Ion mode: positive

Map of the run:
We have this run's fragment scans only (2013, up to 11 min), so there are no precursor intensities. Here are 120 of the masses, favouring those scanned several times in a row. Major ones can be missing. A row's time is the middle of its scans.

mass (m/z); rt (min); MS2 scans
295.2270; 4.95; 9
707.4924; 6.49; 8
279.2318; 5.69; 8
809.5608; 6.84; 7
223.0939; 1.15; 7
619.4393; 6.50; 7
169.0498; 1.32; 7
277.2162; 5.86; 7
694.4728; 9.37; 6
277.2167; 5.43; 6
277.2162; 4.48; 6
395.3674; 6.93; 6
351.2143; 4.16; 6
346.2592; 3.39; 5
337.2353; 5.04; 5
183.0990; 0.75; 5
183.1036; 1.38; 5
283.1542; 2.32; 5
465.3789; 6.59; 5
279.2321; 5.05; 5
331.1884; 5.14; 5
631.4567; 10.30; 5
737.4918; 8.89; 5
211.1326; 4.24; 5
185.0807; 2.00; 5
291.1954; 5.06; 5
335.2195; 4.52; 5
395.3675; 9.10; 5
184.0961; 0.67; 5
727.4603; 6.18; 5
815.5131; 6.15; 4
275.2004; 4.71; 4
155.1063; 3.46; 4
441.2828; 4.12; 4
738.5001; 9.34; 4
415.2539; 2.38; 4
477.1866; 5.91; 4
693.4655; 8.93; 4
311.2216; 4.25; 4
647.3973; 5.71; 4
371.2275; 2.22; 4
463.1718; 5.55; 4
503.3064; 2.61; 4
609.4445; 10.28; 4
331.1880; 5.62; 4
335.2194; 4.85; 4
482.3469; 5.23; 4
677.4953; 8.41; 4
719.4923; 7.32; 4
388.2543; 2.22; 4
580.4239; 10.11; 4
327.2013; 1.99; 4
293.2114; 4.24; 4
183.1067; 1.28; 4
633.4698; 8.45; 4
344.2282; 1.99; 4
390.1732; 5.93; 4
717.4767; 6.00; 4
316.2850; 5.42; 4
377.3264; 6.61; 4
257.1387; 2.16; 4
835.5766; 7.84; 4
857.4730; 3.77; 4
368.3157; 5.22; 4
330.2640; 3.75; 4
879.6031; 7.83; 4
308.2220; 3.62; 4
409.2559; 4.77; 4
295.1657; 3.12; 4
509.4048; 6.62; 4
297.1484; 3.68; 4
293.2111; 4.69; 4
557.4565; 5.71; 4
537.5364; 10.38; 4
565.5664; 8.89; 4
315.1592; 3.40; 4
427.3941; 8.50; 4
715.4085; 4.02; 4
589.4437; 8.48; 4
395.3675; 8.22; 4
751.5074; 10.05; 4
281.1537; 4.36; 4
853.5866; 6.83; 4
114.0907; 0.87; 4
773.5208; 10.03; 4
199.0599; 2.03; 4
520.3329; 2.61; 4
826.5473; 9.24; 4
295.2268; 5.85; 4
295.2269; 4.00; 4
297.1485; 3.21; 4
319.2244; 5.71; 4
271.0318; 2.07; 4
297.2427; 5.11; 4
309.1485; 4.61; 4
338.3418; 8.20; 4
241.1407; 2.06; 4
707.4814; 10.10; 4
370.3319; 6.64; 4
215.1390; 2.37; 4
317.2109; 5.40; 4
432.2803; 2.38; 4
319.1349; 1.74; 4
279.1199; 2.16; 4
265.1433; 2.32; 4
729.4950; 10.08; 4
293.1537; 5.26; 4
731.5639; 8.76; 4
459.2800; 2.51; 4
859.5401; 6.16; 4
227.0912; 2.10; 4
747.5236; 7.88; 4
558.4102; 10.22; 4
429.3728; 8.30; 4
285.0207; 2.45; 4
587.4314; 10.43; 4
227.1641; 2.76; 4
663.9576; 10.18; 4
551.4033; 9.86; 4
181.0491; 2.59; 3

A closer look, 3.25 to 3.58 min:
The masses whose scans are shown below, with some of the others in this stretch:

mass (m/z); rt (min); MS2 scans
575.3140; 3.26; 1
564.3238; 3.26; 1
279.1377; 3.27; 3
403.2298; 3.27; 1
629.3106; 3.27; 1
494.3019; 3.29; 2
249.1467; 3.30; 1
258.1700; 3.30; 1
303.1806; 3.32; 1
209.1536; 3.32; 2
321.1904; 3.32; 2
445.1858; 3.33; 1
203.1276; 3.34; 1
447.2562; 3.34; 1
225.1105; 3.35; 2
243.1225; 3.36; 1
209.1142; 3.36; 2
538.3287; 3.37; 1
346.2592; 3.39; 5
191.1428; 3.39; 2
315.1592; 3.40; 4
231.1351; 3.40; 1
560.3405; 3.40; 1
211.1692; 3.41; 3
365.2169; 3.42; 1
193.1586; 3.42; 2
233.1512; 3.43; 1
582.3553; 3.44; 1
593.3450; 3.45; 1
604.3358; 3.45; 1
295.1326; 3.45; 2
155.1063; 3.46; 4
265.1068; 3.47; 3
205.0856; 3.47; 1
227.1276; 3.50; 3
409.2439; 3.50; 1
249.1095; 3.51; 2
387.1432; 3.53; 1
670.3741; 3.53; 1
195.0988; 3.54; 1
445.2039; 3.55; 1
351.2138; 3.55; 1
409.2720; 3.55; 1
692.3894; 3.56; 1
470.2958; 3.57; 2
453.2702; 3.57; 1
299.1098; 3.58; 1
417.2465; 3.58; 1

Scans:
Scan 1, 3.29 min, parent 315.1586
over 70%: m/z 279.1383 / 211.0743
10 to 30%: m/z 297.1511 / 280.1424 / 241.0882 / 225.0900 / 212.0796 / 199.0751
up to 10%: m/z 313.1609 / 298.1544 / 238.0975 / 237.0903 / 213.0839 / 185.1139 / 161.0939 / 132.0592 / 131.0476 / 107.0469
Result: Ion formula C19H23O4+; adduct and structure open. This scan alone may not settle the call.

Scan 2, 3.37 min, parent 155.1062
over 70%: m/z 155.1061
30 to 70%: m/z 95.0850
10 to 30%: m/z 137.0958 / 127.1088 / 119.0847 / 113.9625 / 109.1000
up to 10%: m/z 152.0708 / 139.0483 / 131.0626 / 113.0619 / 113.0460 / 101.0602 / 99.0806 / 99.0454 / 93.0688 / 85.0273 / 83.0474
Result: Likely formula C9H14O2 ([M+H]+, ion C9H15O2+). Estimated probability 0.88.
Peak assignments:
- 85.0273 C4H5O2+ loss of C5H10
- 93.0688 C7H9+ loss of C2H6O2
- 95.0850 C7H11+ loss of C2H4O2
- 99.0806 C6H11O+ loss of C3H4O
- 101.0602 C5H9O2+ loss of C4H6
- 109.1000 C8H13+ loss of CH2O2
- 119.0847 C9H11+ loss of 2 H2O
- 137.0958 C9H13O+ loss of H2O
- 155.1061 C9H15O2+ precursor
Chance of each structure for C9H14O2 [M+H]+:
- 5-pent-1-enyloxolan-2-one, CCCC=CC1CCC(=O)O1, p=13%
- 5-(3-methylbut-1-enyl)oxolan-2-one, CC(C)C=CC1CCC(=O)O1, p=4%
- none of these, p=83%

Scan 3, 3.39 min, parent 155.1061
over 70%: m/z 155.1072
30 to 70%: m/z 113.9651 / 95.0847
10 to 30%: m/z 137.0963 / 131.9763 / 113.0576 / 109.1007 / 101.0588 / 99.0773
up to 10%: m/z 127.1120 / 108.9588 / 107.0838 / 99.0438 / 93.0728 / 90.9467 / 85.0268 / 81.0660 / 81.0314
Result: Tentative composition C9H15O2+. This scan alone may not settle the call.

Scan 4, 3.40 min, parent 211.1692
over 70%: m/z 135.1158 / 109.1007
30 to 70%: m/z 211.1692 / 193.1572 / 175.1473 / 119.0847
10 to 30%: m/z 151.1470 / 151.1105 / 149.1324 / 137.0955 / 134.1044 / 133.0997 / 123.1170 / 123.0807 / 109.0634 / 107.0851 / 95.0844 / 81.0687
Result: Ion formula C13H23O2+; adduct and structure open. Estimated probability 1.00.
Peak assignments:
- 81.0687 C6H9+
- 95.0844 C7H11+
- 107.0851 C8H11+
- 109.0634 C7H9O+
- 109.1007 C8H13+
- 123.0807 C8H11O+ loss of C5H12O
- 123.1170 C9H15+ loss of C4H8O2
- 133.0997 C10H13+
- 135.1158 C10H15+ loss of C3H8O2
- 137.0955 C9H13O+ loss of C4H10O
- 149.1324 C11H17+ loss of C2H6O2
- 151.1105 C10H15O+ loss of C3H8O
- 151.1470 C11H19+ loss of C2H4O2
- 175.1473 C13H19+ loss of 2 H2O
- 193.1572 C13H21O+ loss of H2O
- 211.1692 C13H23O2+ precursor

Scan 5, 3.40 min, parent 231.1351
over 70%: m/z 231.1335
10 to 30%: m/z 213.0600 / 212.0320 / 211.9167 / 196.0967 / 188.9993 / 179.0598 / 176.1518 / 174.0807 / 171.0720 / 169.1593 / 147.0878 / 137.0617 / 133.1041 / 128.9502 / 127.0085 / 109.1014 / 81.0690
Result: Ion formula C13H20NaO2+; adduct and structure open. Another ion of the same compound would help confirm this. Some main peaks are unassigned, so the spectrum may be mixed.

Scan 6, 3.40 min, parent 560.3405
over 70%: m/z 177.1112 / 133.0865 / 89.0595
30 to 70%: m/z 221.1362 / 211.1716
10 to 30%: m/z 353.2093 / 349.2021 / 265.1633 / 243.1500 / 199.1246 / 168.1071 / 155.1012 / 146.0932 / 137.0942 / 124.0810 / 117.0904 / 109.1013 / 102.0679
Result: Tentative composition C28H50NO10+. This scan alone may not settle the call.

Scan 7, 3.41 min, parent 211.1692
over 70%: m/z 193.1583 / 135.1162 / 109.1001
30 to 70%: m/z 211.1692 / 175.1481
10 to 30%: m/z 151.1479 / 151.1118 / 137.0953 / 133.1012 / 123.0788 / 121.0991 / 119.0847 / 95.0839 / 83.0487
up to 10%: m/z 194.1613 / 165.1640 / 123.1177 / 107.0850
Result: Ion formula C13H23O2+; adduct and structure open. Estimated probability 1.00.
Peak assignments:
- 83.0487 C5H7O+
- 107.0850 C8H11+
- 109.1001 C8H13+
- 133.1012 C10H13+
- 135.1162 C10H15+ loss of C3H8O2
- 137.0953 C9H13O+ loss of C4H10O
- 151.1118 C10H15O+ loss of C3H8O
- 151.1479 C11H19+ loss of C2H4O2
- 165.1640 C12H21+ loss of CH2O2
- 175.1481 C13H19+ loss of 2 H2O
- 193.1583 C13H21O+ loss of H2O
- 211.1692 C13H23O2+ precursor

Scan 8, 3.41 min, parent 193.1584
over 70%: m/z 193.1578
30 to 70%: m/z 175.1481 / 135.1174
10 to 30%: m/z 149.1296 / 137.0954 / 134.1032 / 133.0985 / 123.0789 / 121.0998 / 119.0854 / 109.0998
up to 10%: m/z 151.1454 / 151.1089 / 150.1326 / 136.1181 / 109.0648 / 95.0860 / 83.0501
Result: Ion formula C13H21O+; adduct and structure open.

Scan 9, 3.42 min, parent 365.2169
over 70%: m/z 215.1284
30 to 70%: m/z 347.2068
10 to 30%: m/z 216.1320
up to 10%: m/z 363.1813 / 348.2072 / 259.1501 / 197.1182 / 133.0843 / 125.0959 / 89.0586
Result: Tentative composition C17H33O8+. Another ion of the same compound would help confirm this.

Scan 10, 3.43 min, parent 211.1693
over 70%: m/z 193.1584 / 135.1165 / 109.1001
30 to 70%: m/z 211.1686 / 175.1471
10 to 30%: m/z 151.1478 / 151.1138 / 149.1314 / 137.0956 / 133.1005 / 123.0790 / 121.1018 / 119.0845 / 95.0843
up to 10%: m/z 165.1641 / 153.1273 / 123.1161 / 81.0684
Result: Ion formula C13H23O2+; adduct and structure open. Estimated probability 1.00.
Peak assignments:
- 95.0843 C7H11+
- 109.1001 C8H13+
- 123.0790 C8H11O+ loss of C5H12O
- 123.1161 C9H15+ loss of C4H8O2
- 133.1005 C10H13+
- 135.1165 C10H15+ loss of C3H8O2
- 137.0956 C9H13O+ loss of C4H10O
- 149.1314 C11H17+ loss of C2H6O2
- 151.1478 C11H19+ loss of C2H4O2
- 153.1273 C10H17O+ loss of C3H6O
- 175.1471 C13H19+ loss of 2 H2O
- 193.1584 C13H21O+ loss of H2O
- 211.1686 C13H23O2+ precursor

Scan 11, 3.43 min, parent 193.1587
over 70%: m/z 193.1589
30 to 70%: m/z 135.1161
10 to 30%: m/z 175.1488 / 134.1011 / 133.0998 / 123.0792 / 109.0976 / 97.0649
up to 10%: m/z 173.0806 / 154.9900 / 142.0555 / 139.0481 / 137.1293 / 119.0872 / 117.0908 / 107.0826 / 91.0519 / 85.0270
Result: Ion formula C13H21O+; adduct and structure open.

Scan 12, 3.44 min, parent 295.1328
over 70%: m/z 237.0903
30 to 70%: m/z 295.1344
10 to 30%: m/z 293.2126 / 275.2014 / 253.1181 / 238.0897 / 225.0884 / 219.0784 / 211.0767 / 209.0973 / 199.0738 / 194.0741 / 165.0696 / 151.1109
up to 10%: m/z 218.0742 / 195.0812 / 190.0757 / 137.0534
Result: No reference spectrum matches. No formula scored well. By mass alone: 165.0696 C13H9+.

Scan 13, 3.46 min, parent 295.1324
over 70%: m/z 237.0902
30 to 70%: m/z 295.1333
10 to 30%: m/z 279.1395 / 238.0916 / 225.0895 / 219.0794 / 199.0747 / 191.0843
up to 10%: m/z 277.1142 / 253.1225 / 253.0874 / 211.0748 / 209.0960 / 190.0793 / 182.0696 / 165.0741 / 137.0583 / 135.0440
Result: Likely formula C19H18O3 ([M+H]+, ion C19H19O3+). Estimated probability 0.76.
Peak assignments:
- 135.0440 C8H7O2+
- 137.0583 C8H9O2+
- 191.0843 C15H11+
- 199.0747 C13H11O2+ loss of C6H8O
- 209.0960 C15H13O+ loss of C4H6O2
- 211.0748 C14H11O2+ loss of C5H8O
- 219.0794 C16H11O+ loss of C3H8O2
- 225.0895 C15H13O2+ loss of C4H6O
- 237.0902 C16H13O2+ loss of C3H6O
- 295.1333 C19H19O3+ precursor
Chance of each structure for C19H18O3 [M+H]+:
- O=C1C=CCCc2ccc(O)c(c2)-c2cc(ccc2O)CC1, p=23%
- O=C1C=CCCCc2ccc(O)c(c2)-c2cc(ccc2O)C1, p=12%
- none of these, p=65%

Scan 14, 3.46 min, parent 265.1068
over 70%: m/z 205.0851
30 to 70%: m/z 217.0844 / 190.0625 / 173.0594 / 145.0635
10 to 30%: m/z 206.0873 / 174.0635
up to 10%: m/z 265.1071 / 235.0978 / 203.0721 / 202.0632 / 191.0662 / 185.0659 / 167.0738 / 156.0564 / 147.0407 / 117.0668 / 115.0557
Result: Ion formula C14H17O5+; adduct and structure open. Estimated probability 1.00.
Peak assignments:
- 145.0635 C10H9O+
- 173.0594 C11H9O2+ loss of C3H8O3
- 190.0625 C11H10O3+•
- 205.0851 C12H13O3+ loss of C2H4O2
- 217.0844 C13H13O3+ loss of CH4O2
- 265.1071 C14H17O5+ precursor

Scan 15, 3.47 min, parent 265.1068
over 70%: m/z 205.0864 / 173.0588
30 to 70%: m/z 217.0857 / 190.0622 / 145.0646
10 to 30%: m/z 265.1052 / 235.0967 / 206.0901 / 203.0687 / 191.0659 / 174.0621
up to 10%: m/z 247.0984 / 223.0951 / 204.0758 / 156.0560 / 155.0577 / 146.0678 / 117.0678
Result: Ion formula C14H17O5+; adduct and structure open. This scan alone may not settle the call. Estimated probability 0.98.
Peak assignments:
- 145.0646 C10H9O+
- 173.0588 C11H9O2+ loss of C3H8O3
- 190.0622 C11H10O3+•
- 203.0687 C12H11O3+ loss of C2H6O2
- 217.0857 C13H13O3+ loss of CH4O2
- 223.0951 C12H15O4+ loss of C2H2O
- 265.1052 C14H17O5+ precursor

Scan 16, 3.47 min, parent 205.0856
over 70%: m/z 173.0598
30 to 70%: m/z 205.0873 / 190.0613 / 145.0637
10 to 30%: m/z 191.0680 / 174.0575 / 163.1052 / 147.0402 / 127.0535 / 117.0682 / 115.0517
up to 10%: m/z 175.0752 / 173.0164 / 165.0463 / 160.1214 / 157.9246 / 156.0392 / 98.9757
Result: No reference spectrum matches. No formula scored well. Losses from the precursor: CH4O to 173.0598, C2H4O2 to 145.0637. By mass alone: 127.0535 C10H7+.

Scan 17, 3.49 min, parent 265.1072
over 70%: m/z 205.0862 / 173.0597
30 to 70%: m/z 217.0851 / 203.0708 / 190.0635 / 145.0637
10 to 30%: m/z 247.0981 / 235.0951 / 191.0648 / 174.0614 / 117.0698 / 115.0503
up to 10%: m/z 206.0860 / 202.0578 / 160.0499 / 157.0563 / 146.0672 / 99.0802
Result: Ion formula C14H17O5+; adduct and structure open. This scan alone may not settle the call.

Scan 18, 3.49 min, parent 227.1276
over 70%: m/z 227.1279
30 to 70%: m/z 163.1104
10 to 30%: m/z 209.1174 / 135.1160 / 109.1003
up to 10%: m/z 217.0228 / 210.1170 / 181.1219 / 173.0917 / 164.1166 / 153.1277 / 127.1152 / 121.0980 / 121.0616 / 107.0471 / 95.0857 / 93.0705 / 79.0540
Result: Ion formula C12H19O4+; adduct and structure open. Estimated probability 0.99.
Peak assignments:
- 79.0540 C6H7+
- 95.0857 C7H11+
- 109.1003 C8H13+
- 135.1160 C10H15+ loss of C2H4O4
- 163.1104 C11H15O+ loss of CH2O2 + H2O
- 181.1219 C11H17O2+ loss of CH2O2
- 227.1279 C12H19O4+ precursor

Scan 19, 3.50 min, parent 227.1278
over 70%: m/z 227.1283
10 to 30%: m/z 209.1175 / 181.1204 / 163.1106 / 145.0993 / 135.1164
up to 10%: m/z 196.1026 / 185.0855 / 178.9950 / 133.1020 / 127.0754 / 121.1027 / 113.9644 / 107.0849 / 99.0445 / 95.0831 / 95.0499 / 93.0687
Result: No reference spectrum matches. No formula scored well. Losses from the precursor: H2O to 209.1175, CH2O2 + H2O to 163.1106. By mass alone: 135.1164 C10H15+, 127.0754 C7H11O2+, 107.0849 C8H11+.

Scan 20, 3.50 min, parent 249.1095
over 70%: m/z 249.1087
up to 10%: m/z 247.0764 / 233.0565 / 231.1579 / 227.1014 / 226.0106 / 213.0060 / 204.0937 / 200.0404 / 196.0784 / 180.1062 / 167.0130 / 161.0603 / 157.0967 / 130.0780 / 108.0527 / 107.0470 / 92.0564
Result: Tentative composition C12H18NaO4+. This scan alone may not settle the call.

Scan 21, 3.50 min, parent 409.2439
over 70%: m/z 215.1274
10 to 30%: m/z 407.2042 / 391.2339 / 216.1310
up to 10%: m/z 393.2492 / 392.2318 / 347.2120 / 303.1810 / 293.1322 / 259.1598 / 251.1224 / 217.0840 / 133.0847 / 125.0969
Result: Tentative composition C19H37O9+. This scan alone may not settle the call. Estimated probability 0.56.
Peak assignments:
- 215.1274 C11H19O4+
Chance of each structure for C19H36O9 [M+H]+:
- C#CCOCCOCCOCCOCCOCCOCCOCCOCCO, p=21%
- none of these, p=79%

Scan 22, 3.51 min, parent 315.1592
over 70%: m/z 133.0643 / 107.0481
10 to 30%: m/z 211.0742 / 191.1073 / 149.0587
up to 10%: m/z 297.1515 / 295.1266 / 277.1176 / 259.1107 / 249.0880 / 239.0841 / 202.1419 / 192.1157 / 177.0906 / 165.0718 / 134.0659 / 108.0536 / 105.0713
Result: Likely Platyphyllonol, O=C(CCc1ccc(O)cc1)CC(O)CCc1ccc(O)cc1 or a close isomer (C19H22O4, [M+H]+). Estimated probability 0.75. Class: Diarylheptanoids.
Peak assignments:
- 107.0481 C7H7O+
- 133.0643 C9H9O+
- 149.0587 C9H9O2+
- 177.0906 C11H13O2+
- 211.0742 C14H11O2+
Chance of each structure for C19H22O4 [M+H]+:
- Platyphyllonol, O=C(CCc1ccc(O)cc1)CC(O)CCc1ccc(O)cc1, p=38%
- none of these, p=62%

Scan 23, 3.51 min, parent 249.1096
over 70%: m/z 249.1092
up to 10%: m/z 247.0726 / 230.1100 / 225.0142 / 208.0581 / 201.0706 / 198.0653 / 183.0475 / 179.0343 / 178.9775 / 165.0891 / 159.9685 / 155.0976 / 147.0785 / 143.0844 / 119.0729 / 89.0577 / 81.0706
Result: Tentative composition C12H18NaO4+. This scan alone may not settle the call.

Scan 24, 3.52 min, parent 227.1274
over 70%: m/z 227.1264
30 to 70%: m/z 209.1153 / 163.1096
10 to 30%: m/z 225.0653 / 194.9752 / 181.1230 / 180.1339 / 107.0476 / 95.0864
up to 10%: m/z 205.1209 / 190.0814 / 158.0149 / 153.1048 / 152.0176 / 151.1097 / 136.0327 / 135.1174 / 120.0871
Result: Tentative composition C12H19O4+.

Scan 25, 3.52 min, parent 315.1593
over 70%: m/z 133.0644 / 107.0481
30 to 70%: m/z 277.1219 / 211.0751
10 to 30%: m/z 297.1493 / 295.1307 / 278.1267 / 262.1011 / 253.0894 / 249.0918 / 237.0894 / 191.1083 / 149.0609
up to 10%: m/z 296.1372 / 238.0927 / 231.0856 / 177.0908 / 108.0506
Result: Likely Platyphyllonol, O=C(CCc1ccc(O)cc1)CC(O)CCc1ccc(O)cc1 or a close isomer (C19H22O4, [M+H]+). Estimated probability 0.74.
Peak assignments:
- 107.0481 C7H7O+
- 133.0644 C9H9O+
- 177.0908 C11H13O2+
- 211.0751 C14H11O2+
- 237.0894 C16H13O2+
Chance of each structure for C19H22O4 [M+H]+:
- Platyphyllonol, O=C(CCc1ccc(O)cc1)CC(O)CCc1ccc(O)cc1, p=37%
- none of these, p=63%

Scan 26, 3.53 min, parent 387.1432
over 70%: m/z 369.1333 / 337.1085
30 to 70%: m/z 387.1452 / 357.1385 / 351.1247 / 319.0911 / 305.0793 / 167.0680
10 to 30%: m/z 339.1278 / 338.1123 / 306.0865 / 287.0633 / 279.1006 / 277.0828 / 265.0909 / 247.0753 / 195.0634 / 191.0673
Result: Ion formula C21H23O7+; adduct and structure open. This scan alone may not settle the call.

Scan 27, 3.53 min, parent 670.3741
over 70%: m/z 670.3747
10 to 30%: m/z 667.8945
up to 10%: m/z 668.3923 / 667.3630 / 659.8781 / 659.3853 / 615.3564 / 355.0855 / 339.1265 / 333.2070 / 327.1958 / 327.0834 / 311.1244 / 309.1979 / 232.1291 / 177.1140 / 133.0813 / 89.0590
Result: Tentative composition C32H57NNaO12+. Another ion of the same compound would help confirm this.

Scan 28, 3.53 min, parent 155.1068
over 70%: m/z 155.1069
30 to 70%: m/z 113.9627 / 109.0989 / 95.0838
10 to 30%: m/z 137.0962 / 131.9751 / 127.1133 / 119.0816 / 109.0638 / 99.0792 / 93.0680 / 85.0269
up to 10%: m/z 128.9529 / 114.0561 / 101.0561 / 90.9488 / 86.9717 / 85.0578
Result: Tentative composition C9H15O2+. This scan alone may not settle the call.

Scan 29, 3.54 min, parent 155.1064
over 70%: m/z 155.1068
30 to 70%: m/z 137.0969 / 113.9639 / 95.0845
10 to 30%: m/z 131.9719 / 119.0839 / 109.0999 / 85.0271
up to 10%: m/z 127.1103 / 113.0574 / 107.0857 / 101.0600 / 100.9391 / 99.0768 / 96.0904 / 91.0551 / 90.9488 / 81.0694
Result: Ion formula C9H15O2+; adduct and structure open. This scan alone may not settle the call.

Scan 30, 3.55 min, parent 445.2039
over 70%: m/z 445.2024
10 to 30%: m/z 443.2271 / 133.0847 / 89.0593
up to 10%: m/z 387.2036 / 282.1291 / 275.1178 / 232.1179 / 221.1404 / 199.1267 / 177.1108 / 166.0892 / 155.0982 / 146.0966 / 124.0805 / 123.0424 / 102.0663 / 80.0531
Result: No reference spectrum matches. No formula scored well. By mass alone: 89.0593 C4H9O2+. Commonly read as 89.0593 (polyethylene glycol unit), though other structures fit.

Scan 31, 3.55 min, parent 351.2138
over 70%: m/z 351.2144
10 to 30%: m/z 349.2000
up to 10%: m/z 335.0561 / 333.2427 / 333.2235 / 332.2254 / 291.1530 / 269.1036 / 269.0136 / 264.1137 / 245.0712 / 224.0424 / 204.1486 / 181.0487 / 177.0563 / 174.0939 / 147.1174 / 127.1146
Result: Tentative composition C18H32NaO5+. This scan alone may not settle the call.

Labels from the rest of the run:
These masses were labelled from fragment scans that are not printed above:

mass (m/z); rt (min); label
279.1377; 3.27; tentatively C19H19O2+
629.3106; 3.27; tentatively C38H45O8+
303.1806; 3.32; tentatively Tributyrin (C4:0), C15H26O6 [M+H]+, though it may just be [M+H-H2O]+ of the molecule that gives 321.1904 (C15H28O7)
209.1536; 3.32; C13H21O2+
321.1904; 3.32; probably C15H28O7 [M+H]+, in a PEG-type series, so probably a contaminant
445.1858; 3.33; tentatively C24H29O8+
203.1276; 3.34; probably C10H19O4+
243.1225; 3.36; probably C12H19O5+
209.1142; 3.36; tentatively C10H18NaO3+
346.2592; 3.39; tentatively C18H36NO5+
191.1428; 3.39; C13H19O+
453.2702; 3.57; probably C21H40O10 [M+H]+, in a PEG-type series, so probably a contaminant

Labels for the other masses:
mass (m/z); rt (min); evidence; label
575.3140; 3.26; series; probably a PEG-type polymer or detergent, one of a series with steps of C2H4O
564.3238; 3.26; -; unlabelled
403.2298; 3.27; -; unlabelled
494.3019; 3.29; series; probably a PEG-type polymer or detergent, one of a series with steps of C2H4O
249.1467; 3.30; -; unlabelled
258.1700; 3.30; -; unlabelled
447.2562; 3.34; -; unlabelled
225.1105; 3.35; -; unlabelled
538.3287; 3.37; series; probably a PEG-type polymer or detergent, one of a series with steps of C2H4O
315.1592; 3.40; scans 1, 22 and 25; likely Platyphyllonol or an isomer, C19H22O4 [M+H]+
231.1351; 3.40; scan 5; probably C13H20NaO2+ (the spectrum may be mixed)
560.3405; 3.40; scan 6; tentatively C28H50NO10+
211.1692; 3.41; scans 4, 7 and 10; C13H23O2+
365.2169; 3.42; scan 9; tentatively C17H33O8+, in a PEG-type series, so probably a contaminant
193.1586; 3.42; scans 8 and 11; probably C13H21O+
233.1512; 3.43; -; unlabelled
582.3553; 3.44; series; probably a PEG-type polymer or detergent, one of a series with steps of C2H4O
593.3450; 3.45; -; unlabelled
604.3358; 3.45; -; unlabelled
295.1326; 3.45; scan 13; probably C19H18O3 [M+H]+
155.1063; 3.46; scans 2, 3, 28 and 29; probably C9H14O2 [M+H]+
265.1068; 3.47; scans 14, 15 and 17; C14H17O5+
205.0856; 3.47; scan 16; unlabelled
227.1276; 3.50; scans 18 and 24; C12H19O4+
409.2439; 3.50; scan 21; tentatively C19H37O9+, in a PEG-type series, so probably a contaminant
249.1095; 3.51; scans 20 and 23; tentatively C12H18NaO4+
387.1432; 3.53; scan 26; probably C21H23O7+
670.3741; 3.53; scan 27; tentatively C32H57NNaO12+
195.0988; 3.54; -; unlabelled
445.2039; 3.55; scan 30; unlabelled
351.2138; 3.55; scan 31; tentatively C18H32NaO5+
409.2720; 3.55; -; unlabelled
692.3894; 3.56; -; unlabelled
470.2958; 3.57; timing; probably [M+NH4]+ of the molecule that gives 453.2702 (C21H40O10), in a PEG-type series, so probably a contaminant
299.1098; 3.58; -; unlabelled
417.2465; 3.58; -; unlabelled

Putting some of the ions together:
- At 3.57 min, 2 masses probably come from one molecule, C21H40O10, in a PEG-type series, so probably a contaminant: 453.2702 [M+H]+ and 470.2958 [M+NH4]+.